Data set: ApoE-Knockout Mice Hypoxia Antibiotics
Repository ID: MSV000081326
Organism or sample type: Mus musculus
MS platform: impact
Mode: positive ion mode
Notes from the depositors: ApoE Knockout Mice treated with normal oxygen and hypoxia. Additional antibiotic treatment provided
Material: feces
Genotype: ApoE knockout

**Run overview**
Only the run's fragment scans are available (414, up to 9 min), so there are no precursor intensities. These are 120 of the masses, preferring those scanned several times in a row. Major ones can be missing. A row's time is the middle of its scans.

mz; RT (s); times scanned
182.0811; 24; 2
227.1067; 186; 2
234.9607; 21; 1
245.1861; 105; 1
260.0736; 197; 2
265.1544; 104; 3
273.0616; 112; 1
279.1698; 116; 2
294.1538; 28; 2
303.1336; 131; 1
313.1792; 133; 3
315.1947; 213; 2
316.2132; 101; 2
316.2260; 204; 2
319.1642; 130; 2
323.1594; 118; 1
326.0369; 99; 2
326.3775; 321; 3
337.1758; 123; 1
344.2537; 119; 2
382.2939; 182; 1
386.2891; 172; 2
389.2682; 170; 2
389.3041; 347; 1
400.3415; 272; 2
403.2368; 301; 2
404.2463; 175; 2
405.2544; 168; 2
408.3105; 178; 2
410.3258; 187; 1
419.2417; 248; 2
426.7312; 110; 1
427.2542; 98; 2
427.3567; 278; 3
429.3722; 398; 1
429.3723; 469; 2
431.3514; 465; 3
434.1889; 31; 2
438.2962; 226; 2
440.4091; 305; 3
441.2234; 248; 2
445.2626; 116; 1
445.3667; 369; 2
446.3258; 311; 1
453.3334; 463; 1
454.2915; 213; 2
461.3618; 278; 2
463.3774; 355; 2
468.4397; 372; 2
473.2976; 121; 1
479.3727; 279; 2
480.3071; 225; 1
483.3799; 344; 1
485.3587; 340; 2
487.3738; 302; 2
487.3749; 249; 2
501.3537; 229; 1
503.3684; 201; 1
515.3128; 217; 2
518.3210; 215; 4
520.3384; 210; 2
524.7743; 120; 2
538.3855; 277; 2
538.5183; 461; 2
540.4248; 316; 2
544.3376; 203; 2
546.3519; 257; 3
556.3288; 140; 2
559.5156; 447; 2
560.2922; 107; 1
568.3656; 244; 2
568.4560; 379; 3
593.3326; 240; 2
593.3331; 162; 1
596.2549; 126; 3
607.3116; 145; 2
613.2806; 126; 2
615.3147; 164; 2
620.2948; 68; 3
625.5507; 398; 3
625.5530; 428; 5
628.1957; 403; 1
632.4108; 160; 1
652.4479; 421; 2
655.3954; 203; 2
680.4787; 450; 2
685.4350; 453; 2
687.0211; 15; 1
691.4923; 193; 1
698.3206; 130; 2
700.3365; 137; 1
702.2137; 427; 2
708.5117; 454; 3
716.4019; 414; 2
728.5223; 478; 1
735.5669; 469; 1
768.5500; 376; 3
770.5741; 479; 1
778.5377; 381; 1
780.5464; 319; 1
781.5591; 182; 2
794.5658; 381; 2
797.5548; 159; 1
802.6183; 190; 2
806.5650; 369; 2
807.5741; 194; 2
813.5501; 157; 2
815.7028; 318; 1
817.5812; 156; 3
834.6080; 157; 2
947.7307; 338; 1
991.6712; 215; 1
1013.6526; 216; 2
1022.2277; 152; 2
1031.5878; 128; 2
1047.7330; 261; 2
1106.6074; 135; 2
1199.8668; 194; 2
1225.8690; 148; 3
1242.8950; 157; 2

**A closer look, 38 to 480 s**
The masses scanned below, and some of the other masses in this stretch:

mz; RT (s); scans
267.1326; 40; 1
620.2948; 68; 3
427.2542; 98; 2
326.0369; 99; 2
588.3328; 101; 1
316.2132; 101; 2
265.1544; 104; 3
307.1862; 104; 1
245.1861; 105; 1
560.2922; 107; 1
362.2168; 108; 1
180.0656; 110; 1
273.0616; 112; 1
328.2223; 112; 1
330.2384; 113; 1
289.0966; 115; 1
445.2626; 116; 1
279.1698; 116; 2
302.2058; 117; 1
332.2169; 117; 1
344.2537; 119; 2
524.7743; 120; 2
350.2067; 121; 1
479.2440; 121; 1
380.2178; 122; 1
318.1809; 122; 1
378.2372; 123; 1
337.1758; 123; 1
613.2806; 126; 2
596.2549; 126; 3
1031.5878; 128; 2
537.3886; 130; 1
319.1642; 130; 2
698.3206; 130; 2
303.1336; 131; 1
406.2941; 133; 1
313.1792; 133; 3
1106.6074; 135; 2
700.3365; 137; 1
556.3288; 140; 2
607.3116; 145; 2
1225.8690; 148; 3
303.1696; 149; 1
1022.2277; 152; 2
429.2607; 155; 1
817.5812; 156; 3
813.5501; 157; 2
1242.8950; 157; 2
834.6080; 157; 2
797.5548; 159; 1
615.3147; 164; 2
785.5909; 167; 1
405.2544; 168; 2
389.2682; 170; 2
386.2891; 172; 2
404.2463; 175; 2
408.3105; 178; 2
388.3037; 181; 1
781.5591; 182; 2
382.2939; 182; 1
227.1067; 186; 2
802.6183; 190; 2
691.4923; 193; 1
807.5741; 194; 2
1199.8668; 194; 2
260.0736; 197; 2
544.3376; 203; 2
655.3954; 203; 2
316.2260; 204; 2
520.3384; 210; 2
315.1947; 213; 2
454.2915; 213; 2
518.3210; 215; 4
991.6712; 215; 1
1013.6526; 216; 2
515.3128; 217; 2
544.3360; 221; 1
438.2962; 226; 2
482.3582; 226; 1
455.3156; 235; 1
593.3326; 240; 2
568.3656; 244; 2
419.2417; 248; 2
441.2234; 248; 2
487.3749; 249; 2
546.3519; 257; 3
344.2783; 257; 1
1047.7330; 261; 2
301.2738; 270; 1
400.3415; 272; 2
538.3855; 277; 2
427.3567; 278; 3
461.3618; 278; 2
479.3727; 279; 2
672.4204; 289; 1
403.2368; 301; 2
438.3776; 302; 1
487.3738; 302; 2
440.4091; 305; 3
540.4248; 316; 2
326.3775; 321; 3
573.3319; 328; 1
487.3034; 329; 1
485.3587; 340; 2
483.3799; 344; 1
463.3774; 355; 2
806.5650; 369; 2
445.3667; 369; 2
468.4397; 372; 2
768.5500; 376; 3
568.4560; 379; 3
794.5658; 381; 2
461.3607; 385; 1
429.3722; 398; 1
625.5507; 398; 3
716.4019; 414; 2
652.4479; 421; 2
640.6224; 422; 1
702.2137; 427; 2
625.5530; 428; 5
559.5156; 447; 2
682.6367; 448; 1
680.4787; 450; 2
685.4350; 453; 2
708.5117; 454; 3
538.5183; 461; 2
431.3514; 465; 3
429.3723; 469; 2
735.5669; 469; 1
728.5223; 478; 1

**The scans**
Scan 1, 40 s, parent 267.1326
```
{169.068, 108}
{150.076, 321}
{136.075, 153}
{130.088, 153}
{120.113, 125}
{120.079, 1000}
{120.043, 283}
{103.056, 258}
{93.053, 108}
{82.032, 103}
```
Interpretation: Best ion formula, uncertain: C13H19N2O4+. A better scan would help confirm this.

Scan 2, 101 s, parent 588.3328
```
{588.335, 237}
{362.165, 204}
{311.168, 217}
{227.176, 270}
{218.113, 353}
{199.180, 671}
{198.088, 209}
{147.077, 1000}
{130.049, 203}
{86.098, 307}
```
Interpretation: C25H46N7O9+; most likely C25H45N7O9 as [M+H]+. No structure assigned.
Assigned peaks: 130.049 C5H8NO3+; 147.077 C5H11N2O3+; 198.088 C8H12N3O3+; 199.180 C11H23N2O+; 218.113 C8H16N3O4+; 362.165 C13H24N5O7+; 588.335 C25H46N7O9+ (precursor)

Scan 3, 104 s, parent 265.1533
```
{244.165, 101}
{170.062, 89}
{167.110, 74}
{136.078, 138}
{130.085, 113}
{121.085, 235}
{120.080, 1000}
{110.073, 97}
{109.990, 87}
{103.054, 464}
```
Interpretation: Best ion formula, uncertain: C14H21N2O3+.
Assigned peaks: 103.054 C8H7+; 120.080 C8H10N+

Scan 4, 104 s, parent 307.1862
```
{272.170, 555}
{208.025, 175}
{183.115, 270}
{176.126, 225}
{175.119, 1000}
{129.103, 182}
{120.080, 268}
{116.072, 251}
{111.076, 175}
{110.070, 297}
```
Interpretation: No formula scored well. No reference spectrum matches.

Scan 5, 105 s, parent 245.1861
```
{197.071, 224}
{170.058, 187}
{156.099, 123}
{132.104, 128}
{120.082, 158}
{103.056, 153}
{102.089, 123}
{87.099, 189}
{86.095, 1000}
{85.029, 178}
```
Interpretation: Fragments with one fitting formula: 85.029 C4H5O2+. No formula scored well. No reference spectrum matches.

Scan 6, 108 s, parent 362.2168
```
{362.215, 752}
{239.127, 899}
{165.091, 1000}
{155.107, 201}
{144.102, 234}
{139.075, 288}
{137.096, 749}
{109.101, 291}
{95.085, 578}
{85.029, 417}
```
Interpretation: Tentatively the lipid CAR 10:1;O3 (C17H31NO7, [M+H]+).
Assigned peaks: 85.029 C4H5O2+; 95.085 C7H11+; 109.101 C8H13+; 137.096 C9H13O+; 139.075 C8H11O2+; 144.102 C7H14NO2+; 155.107 C9H15O2+; 165.091 C10H13O2+; 362.215 C17H32NO7+ (precursor)

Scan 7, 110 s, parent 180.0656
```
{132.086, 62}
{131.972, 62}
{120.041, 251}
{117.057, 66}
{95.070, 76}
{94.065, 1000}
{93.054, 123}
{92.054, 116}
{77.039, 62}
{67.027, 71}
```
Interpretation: Precursor loses C3H2O3 to 94.065. Ranked ion formulas (unconfirmed): C9H10NO3+ 0.77. The first would be C9H9NO3 as [M+H]+. If C9H10NO3+: assigned product ions: 94.065 C6H8N+, 77.039 C6H5+. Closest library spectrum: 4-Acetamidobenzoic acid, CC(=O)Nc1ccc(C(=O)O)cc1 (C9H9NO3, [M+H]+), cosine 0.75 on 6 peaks; too weak to name it.

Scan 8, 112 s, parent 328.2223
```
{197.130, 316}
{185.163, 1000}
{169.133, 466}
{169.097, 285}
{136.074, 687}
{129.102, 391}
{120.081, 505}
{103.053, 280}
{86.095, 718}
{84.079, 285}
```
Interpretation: Best ion formula, uncertain: C16H30N3O4+. A better scan would help confirm this.

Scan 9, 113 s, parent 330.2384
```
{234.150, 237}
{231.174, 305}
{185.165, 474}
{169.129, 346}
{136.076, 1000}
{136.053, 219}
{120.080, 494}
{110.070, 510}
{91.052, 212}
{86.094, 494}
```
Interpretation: Best ion formula, uncertain: C16H32N3O4+. The call may need more than this one scan.

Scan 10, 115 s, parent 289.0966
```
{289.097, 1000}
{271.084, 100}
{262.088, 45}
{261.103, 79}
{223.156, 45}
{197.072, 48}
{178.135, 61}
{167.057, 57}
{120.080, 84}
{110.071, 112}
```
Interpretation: Best ion formula, uncertain: C18H13N2O2+.

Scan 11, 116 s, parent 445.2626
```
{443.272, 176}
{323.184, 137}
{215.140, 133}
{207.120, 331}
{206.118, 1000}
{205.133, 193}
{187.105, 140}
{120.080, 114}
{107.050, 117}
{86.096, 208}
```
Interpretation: Fragments with one fitting formula: 86.096 C5H12N+. No formula scored well. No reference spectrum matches.

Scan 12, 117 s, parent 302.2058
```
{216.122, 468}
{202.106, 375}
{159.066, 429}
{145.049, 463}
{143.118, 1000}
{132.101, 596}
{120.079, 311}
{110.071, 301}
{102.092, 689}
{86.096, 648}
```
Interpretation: Fragments with one fitting formula: 143.118 C7H15N2O+, 110.071 C5H8N3+. No formula scored well. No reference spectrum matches.

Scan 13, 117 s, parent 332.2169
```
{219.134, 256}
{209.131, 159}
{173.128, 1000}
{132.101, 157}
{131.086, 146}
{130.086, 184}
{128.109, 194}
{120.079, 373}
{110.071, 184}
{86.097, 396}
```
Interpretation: Best ion formula, uncertain: C15H30N3O5+. A better scan would help confirm this.
Ranked candidates for C15H29N3O5 [M+H]+: Ser-Leu-Leu, CC(C)CC(NC(=O)C(CC(C)C)NC(=O)C(N)CO)C(=O)O: 8%; Thr-Val-Leu, CC(C)CC(NC(=O)C(NC(=O)C(N)C(C)O)C(C)C)C(=O)O: 7%; Ser-Ile-Ile, CCC(C)C(NC(=O)C(NC(=O)C(N)CO)C(C)CC)C(=O)O: 7%; Ser-Ile-Leu, CCC(C)C(NC(=O)C(N)CO)C(=O)NC(CC(C)C)C(=O)O: 4%; Ser-Leu-Ile, CCC(C)C(NC(=O)C(CC(C)C)NC(=O)C(N)CO)C(=O)O: 3%; not listed: 71%
Assigned peaks: 86.097 C5H12N+; 110.071 C5H8N3+; 130.086 C6H12NO2+; 131.086 C10H11+; 173.128 C8H17N2O2+; 219.134 C9H19N2O4+

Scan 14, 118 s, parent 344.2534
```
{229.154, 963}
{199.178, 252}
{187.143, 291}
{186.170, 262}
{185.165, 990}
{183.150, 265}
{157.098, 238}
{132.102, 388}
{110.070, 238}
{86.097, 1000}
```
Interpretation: Best ion formula, uncertain: C17H34N3O4+. A better scan would help confirm this.

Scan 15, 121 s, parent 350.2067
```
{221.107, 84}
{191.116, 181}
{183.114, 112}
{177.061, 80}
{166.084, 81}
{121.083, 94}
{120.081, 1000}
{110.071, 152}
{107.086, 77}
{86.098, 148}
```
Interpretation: C18H28N3O4+; most likely C18H27N3O4 as [M+H]+. No structure assigned.
Ranked candidates for C18H27N3O4 [M+H]+: Phe-Ala-Ile, CCC(C)C(NC(=O)C(C)NC(=O)C(N)Cc1ccccc1)C(=O)O: 34%; Ala-Phe-Leu, CC(C)CC(NC(=O)C(Cc1ccccc1)NC(=O)C(C)N)C(=O)O: 6%; Phe-Leu-Ala, CC(C)CC(NC(=O)C(N)Cc1ccccc1)C(=O)NC(C)C(=O)O: 6%; Ala-Phe-Ile, CCC(C)C(NC(=O)C(Cc1ccccc1)NC(=O)C(C)N)C(=O)O: 5%; Phe-Ile-Ala, CCC(C)C(NC(=O)C(N)Cc1ccccc1)C(=O)NC(C)C(=O)O: 5%; not listed: 44%
Assigned peaks: 107.086 C8H11+; 110.071 C5H8N3+; 120.081 C8H10N+; 183.114 C9H15N2O2+; 221.107 C15H13N2+

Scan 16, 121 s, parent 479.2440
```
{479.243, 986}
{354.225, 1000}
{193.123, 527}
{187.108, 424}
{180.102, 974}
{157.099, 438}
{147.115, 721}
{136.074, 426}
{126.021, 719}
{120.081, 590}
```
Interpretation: Fragments with one fitting formula: 120.081 C8H10N+. No formula scored well. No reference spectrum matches.

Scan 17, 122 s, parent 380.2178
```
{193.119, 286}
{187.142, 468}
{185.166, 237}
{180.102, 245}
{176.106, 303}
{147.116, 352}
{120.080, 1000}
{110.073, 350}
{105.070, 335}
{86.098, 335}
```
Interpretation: Fragments with one fitting formula: 147.116 C11H15+, 120.080 C8H10N+, 105.070 C8H9+. No formula scored well. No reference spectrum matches.

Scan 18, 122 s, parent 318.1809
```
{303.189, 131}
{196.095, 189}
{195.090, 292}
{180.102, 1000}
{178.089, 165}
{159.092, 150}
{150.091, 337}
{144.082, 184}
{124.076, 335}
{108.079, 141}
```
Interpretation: Best ion formula, uncertain: C17H24N3O3+.
Ranked candidates for C17H23N3O3 [M+H]+: tryptophylisoleucine, CCC(C)C(NC(=O)C(N)Cc1c[nH]c2ccccc12)C(=O)O: 7%; CC(C)CC(NC(=O)C(N)Cc1c[nH]c2ccccc12)C(=O)O: 4%; not listed: 89%
Assigned peaks: 124.076 C7H10NO+; 150.091 C9H12NO+; 159.092 C10H11N2+; 180.102 C10H14NO2+

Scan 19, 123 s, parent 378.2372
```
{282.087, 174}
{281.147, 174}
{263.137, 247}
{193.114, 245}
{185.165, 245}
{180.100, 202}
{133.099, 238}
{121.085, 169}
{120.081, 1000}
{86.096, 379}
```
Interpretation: Ion formula C20H32N3O4+; adduct and structure open. A better scan would help confirm this.

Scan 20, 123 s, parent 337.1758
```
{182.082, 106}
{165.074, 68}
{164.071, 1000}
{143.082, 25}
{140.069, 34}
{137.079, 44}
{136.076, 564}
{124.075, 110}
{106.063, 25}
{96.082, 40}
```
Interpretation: Best ion formula, uncertain: C17H25N2O5+.
Assigned peaks: 124.075 C7H10NO+; 136.076 C8H10NO+; 164.071 C9H10NO2+; 182.082 C9H12NO3+

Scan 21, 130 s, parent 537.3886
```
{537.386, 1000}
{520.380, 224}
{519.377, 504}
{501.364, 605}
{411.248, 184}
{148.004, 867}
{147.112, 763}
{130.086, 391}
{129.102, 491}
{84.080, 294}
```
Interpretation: Precursor loses H2O to 519.377. Fragments with one fitting formula: 147.112 C6H15N2O2+, 130.086 C6H12NO2+, 129.102 C6H13N2O+. No formula scored well. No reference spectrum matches.

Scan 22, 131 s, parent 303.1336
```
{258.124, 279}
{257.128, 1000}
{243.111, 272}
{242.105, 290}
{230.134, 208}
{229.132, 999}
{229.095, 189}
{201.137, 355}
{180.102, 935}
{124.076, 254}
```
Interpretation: C16H19N2O4+; most likely C16H18N2O4 as [M+H]+. No structure assigned.

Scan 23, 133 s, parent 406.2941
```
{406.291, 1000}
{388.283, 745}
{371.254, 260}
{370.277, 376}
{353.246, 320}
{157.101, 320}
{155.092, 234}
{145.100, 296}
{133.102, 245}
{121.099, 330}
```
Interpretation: Precursor loses H2O to 388.283. Fragments with one fitting formula: 157.101 C12H13+. No formula scored well. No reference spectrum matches.

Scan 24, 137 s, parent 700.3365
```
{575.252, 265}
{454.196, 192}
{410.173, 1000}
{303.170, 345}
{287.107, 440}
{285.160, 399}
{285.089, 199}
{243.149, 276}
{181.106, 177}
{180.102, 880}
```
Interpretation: C35H50N5O8S+; most likely C35H49N5O8S as [M+H]+. No structure assigned.
Ranked candidates for C35H49N5O8S [M+H]+: CCC1=C(C)C(Cc2[nH]c(Cc3[nH]c(CC4NC(=O)C(C)=C4CC)c(C)c3CCC(=O)O)c(CCC(=O)NCCS(=O)(=O)O)c2C)NC1=O (in silico): 6%; CCC1=C(C)C(Cc2[nH]c(Cc3[nH]c(CC4NC(=O)C(C)=C4CC)c(C)c3CCC(=O)NCCS(=O)(=O)O)c(CCC(=O)O)c2C)NC1=O (in silico): 5%; not listed: 89%
Assigned peaks: 180.102 C10H14NO2+; 243.149 C15H19N2O+; 303.170 C17H23N2O3+; 410.173 C19H28N3O5S+; 575.252 C28H39N4O7S+

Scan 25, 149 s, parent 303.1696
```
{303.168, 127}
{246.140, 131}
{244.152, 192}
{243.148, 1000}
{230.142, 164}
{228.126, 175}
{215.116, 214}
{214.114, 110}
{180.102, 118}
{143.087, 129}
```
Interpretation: C17H23N2O3+; most likely C17H22N2O3 as [M+H]+. No structure assigned. A better scan would help confirm this.
Ranked candidates for C17H22N2O3 [M+H]+: trichostatin A, CC(C=CC(=O)NO)=CC(C)C(=O)c1ccc(N(C)C)cc1: 6%; CCC1=C(C)C(=O)NC1=Cc1[nH]c(C)c(CCC(=O)O)c1C: 3%; CCC1=C(C)C(=O)NC1=Cc1[nH]c(C)c(CC(=O)OC)c1C: 3%; not listed: 88%
Assigned peaks: 180.102 C10H14NO2+; 228.126 C14H16N2O+•; 230.142 C14H18N2O+•; 243.148 C15H19N2O+ loss of C2H4O2; 303.168 C17H23N2O3+ (precursor)

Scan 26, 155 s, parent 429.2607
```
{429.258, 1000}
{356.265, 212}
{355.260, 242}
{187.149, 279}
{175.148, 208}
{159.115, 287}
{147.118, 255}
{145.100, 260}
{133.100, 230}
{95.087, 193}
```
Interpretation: Precursor loses C2H2O3 to 355.260. No formula scored well. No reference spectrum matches.

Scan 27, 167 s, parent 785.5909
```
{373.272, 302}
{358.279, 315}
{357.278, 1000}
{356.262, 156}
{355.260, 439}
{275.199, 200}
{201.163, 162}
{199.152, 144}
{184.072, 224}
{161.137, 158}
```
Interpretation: Ion formula C48H81O8+; adduct and structure open.

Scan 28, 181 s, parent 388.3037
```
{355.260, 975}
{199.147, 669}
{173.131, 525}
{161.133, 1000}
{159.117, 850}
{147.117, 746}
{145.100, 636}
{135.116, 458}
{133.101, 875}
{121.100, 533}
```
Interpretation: Best ion formula, uncertain: C21H42NO5+. This ion alone may not settle the call.
Assigned peaks: 121.100 C9H13+; 133.101 C10H13+; 135.116 C10H15+; 145.100 C11H13+; 147.117 C11H15+; 159.117 C12H15+; 161.133 C12H17+; 199.147 C15H19+

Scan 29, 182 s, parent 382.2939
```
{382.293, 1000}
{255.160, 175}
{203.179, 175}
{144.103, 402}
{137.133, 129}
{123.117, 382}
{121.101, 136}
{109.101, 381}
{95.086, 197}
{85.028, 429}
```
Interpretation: Best ion formula, uncertain: C22H40NO4+.
Assigned peaks: 85.028 C4H5O2+; 95.086 C7H11+; 109.101 C8H13+; 121.101 C9H13+; 123.117 C9H15+; 137.133 C10H17+; 144.103 C7H14NO2+; 203.179 C15H23+; 255.160 C14H23O4+; 382.293 C22H40NO4+ (precursor)

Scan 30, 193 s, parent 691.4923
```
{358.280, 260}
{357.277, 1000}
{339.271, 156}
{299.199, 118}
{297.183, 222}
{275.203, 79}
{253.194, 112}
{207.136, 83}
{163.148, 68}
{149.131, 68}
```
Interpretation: Fragments with one fitting formula: 163.148 C12H19+. No formula scored well. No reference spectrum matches.

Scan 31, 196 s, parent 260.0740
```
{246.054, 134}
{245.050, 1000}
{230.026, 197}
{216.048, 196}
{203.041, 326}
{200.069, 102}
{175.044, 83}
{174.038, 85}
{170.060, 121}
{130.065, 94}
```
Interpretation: C14H14NO2S+; most likely C14H13NO2S as [M+H]+. No structure assigned.
Assigned peaks: 130.065 C9H8N+; 170.060 C11H8NO+ loss of C3H6OS; 174.038 C10H8NS+ loss of C4H6O2; 216.048 C12H10NOS+ loss of C2H4O; 230.026 C12H8NO2S+ loss of C2H6; 245.050 C13H11NO2S+•

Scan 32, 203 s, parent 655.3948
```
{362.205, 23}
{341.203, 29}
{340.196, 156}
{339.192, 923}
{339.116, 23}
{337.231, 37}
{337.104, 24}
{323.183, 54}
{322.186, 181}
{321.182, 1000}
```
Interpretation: Best ion formula, uncertain: C40H56NaO6+.
Assigned peaks: 321.182 C20H26NaO2+; 323.183 C16H28NaO5+; 339.192 C20H28NaO3+

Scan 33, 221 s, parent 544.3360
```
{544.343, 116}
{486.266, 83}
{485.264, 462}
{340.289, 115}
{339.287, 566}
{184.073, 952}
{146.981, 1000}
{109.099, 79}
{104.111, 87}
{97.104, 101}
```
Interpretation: Best ion formula, uncertain: C26H52NNaO7P+.
Assigned peaks: 146.981 C2H5NaO4P+; 339.287 C19H40NaO3+; 485.264 C23H43NaO7P+ loss of C3H9N; 544.343 C26H52NNaO7P+ (precursor)

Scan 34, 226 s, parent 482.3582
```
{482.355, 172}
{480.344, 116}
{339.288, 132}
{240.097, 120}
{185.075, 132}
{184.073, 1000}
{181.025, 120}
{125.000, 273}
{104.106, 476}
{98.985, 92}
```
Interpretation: Best ion formula, uncertain: C24H53NO6P+. This ion alone may not settle the call.
Assigned peaks: 104.106 C5H14NO+; 125.000 C2H6O4P+; 181.025 C5H10O5P+; 184.073 C5H15NO4P+; 339.288 C21H39O3+; 482.355 C24H53NO6P+ (precursor)

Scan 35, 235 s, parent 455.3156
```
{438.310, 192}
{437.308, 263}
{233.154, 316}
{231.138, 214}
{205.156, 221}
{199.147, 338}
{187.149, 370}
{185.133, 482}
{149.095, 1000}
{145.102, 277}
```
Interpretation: Ion formula C29H43O4+; adduct and structure open. A better scan would help confirm this.

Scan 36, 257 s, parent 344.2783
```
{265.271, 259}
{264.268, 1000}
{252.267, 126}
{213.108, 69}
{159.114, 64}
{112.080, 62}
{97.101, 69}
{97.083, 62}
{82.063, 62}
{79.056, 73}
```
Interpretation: Best ion formula, uncertain: C19H38NO4+.
Assigned peaks: 97.101 C7H13+; 264.268 C18H34N+ loss of CH4O4

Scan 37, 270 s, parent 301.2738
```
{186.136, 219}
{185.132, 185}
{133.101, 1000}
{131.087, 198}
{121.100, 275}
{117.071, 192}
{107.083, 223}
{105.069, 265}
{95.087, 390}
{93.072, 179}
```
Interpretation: Best ion formula, uncertain: C18H37O3+. A better scan would help confirm this.

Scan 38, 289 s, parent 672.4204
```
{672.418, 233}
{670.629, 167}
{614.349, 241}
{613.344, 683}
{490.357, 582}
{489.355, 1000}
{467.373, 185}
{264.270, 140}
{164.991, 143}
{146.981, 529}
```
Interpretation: Likely the lipid PC 25:1;O (C33H64NO9P, [M+Na]+).
Assigned peaks: 146.981 C2H5NaO4P+; 467.373 C28H51O5+; 672.418 C33H64NNaO9P+ (precursor)

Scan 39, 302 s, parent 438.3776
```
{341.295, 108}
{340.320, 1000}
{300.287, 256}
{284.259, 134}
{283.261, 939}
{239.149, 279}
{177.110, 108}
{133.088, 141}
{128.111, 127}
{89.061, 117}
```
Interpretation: Best ion formula, uncertain: C23H52NO6+. The call may need more than this one scan.

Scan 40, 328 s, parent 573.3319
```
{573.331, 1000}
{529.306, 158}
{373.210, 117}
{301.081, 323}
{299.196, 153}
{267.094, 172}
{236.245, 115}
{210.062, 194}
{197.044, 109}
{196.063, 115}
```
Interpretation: No formula scored well. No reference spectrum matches.

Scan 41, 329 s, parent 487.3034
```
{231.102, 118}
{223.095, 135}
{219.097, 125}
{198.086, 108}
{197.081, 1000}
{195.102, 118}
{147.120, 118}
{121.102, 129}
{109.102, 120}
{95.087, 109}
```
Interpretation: Ion formula C29H43O6+; adduct and structure open. A better scan would help confirm this.
Assigned peaks: 109.102 C8H13+; 195.102 C11H15O3+; 197.081 C10H13O4+; 231.102 C14H15O3+

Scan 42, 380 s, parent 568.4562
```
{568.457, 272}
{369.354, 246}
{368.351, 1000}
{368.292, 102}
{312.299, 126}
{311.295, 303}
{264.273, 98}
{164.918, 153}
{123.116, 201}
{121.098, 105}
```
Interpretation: Best ion formula, uncertain: C33H62NO6+.
Assigned peaks: 123.116 C9H15+; 311.295 C20H39O2+; 368.351 C23H46NO2+; 568.457 C33H62NO6+ (precursor)

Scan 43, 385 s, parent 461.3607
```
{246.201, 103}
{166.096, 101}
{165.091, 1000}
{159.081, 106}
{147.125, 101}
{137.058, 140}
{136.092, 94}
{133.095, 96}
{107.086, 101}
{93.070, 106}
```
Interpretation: C29H49O4+; most likely C29H48O4 as [M+H]+. No structure assigned.
Ranked candidates for C29H48O4 [M+H]+: 13'-carboxy-alpha-tocopherol, Cc1c(C)c2c(c(C)c1O)CCC(C)(CCCC(C)CCCC(C)CCCC(C)C(=O)O)O2: 44%; not listed: 56%
Assigned peaks: 93.070 C7H9+; 107.086 C8H11+; 159.081 C11H11O+; 165.091 C10H13O2+

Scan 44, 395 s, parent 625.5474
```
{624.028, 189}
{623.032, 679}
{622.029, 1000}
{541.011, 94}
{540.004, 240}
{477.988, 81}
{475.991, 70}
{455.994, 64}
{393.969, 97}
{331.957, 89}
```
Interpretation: Ion formula C37H73N2O5+; adduct and structure open. Some main peaks are unassigned, so the spectrum may be mixed.

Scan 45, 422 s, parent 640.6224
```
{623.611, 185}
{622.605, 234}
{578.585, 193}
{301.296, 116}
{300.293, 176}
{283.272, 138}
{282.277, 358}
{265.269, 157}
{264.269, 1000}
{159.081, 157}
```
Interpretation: Tentatively the lipid Cer 40:0;O3 (C40H81NO4, [M+H]+).
Assigned peaks: 264.269 C18H34N+; 578.585 C38H76NO2+ loss of C2H6O2

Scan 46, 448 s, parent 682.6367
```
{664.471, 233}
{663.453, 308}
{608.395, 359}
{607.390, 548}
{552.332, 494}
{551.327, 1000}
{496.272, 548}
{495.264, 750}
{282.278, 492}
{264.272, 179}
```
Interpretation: Best ion formula, uncertain: C42H84NO5+. Some main peaks are unassigned, so the spectrum may be mixed.

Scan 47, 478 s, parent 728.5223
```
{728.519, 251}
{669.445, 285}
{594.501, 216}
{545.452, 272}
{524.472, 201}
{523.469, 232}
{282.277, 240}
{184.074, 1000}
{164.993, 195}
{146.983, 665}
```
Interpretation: C40H75NO8P+; most likely C40H74NO8P as [M+H]+. No structure assigned.
Assigned peaks: 146.983 C4H4O4P+; 184.074 C5H15NO4P+; 594.501 C36H69NO3P+; 728.519 C40H75NO8P+ (precursor)

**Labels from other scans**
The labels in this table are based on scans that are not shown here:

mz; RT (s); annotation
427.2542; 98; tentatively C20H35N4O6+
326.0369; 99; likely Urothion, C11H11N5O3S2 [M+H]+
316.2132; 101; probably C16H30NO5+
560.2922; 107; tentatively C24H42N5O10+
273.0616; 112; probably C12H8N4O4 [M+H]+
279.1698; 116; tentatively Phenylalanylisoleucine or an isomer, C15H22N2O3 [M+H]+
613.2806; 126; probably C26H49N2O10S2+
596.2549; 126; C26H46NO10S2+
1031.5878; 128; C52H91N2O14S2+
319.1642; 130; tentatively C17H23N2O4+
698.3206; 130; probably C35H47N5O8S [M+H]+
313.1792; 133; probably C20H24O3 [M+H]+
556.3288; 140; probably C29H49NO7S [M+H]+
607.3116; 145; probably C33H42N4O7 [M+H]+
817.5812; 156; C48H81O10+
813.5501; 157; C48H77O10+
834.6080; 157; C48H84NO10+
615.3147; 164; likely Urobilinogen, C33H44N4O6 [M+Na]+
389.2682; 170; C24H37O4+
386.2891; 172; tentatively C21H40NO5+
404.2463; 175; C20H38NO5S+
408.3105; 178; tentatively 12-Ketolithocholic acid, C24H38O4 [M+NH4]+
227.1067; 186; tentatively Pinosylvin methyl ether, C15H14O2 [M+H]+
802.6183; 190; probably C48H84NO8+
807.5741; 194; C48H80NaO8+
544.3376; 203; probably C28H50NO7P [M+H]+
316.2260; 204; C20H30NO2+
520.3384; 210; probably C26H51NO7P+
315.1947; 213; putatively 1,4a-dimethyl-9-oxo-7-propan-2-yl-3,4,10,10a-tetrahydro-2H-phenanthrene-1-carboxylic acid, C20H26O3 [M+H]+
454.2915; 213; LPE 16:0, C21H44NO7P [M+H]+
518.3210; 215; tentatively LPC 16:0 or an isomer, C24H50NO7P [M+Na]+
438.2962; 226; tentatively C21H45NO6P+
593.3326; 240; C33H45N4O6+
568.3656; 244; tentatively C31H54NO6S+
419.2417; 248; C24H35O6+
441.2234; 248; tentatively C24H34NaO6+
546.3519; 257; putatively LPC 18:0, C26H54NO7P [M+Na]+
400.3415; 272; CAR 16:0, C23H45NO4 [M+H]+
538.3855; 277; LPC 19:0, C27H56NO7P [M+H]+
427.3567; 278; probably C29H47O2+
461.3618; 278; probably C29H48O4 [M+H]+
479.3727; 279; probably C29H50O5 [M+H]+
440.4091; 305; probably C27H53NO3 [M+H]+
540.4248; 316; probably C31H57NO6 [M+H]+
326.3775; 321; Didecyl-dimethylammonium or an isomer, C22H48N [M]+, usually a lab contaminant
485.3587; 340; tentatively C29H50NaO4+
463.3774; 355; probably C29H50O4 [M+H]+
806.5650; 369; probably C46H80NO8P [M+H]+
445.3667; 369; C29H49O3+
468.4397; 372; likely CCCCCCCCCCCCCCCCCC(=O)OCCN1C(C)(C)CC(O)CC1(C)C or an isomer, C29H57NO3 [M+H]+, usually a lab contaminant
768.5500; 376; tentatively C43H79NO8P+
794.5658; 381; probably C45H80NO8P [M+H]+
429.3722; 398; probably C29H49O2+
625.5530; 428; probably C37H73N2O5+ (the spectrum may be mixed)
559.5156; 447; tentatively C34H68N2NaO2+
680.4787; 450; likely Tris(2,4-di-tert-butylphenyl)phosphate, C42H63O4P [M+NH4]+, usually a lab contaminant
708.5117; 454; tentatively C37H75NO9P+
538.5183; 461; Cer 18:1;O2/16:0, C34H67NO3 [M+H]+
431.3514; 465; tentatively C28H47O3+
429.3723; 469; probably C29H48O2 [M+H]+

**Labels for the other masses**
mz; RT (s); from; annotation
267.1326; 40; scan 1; tentatively C13H19N2O4+
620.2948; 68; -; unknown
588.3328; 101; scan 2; probably C25H45N7O9 [M+H]+
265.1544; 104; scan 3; tentatively C14H21N2O3+
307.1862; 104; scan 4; unknown
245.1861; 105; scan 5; unknown
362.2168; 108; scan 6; tentatively CAR 10:1;O3, C17H31NO7 [M+H]+
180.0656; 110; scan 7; unknown
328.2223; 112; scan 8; tentatively C16H30N3O4+
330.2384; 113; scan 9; tentatively C16H32N3O4+
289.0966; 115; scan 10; tentatively C18H13N2O2+
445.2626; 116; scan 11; unknown
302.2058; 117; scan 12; unknown
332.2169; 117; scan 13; tentatively C15H30N3O5+
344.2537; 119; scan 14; tentatively C17H34N3O4+
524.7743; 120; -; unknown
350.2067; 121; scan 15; probably C18H27N3O4 [M+H]+
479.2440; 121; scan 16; unknown
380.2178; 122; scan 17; unknown
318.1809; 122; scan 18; tentatively C17H24N3O3+
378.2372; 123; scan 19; probably C20H32N3O4+
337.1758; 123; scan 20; tentatively C17H25N2O5+
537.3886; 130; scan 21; unknown
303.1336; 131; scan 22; probably C16H18N2O4 [M+H]+
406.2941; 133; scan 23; unknown
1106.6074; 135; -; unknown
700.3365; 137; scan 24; probably C35H49N5O8S [M+H]+
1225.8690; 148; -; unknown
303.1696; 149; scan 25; probably C17H22N2O3 [M+H]+
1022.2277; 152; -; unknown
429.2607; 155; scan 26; unknown
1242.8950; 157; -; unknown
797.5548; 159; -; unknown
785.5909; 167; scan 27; probably C48H81O8+
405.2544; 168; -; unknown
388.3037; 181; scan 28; tentatively C21H42NO5+
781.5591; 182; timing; probably [2M+H]+ of the molecule that gives 408.3105 (tentatively 12-Ketolithocholic acid)
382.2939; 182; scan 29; tentatively C22H40NO4+
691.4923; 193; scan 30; unknown
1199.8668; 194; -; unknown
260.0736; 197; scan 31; probably C14H13NO2S [M+H]+
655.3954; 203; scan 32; tentatively C40H56NaO6+
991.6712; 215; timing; probably [2M+H]+ of the molecule that gives 518.3210 (tentatively LPC 16:0 or an isomer)
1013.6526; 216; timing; probably [2M+Na]+ of the molecule that gives 518.3210 (tentatively LPC 16:0 or an isomer)
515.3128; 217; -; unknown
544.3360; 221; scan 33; tentatively C26H52NNaO7P+
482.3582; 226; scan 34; tentatively C24H53NO6P+
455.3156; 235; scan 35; probably C29H43O4+
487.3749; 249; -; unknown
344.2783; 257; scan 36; tentatively C19H38NO4+
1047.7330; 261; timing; probably [2M+H]+ of the molecule that gives 546.3519 (putatively LPC 18:0)
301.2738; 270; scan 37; tentatively C18H37O3+
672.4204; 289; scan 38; likely PC 25:1;O, C33H64NO9P [M+Na]+
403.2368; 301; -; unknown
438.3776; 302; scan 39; tentatively C23H52NO6+
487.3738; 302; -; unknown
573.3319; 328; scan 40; unknown
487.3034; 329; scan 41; probably C29H43O6+
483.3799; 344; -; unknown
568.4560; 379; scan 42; tentatively C33H62NO6+
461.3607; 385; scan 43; probably C29H48O4 [M+H]+
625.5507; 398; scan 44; probably C37H73N2O5+ (the spectrum may be mixed)
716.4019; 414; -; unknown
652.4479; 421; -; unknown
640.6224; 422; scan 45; tentatively Cer 40:0;O3, C40H81NO4 [M+H]+
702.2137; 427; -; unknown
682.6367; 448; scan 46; tentatively C42H84NO5+ (the spectrum may be mixed)
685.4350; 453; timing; probably [M+Na]+ of the molecule that gives 680.4787 (likely Tris(2,4-di-tert-butylphenyl)phosphate), usually a lab contaminant
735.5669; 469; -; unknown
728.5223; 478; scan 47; probably C40H74NO8P [M+H]+

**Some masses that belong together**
- At 178 s, 2 masses probably come from one molecule, tentatively 12-Ketolithocholic acid (C24H38O4): 408.3105 [M+NH4]+ and 781.5591 [2M+H]+.
- At 215 s, 3 masses probably come from one molecule, tentatively LPC 16:0 or an isomer (C24H50NO7P): 518.3210 [M+Na]+, 991.6712 [2M+H]+ and 1013.6526 [2M+Na]+.
- At 257 s, 2 masses probably come from one molecule, putatively LPC 18:0 (C26H54NO7P): 546.3519 [M+Na]+ and 1047.7330 [2M+H]+.
- At 450 s, 2 masses probably come from one molecule, likely Tris(2,4-di-tert-butylphenyl)phosphate (C42H63O4P), usually a lab contaminant: 680.4787 [M+NH4]+ and 685.4350 [M+Na]+.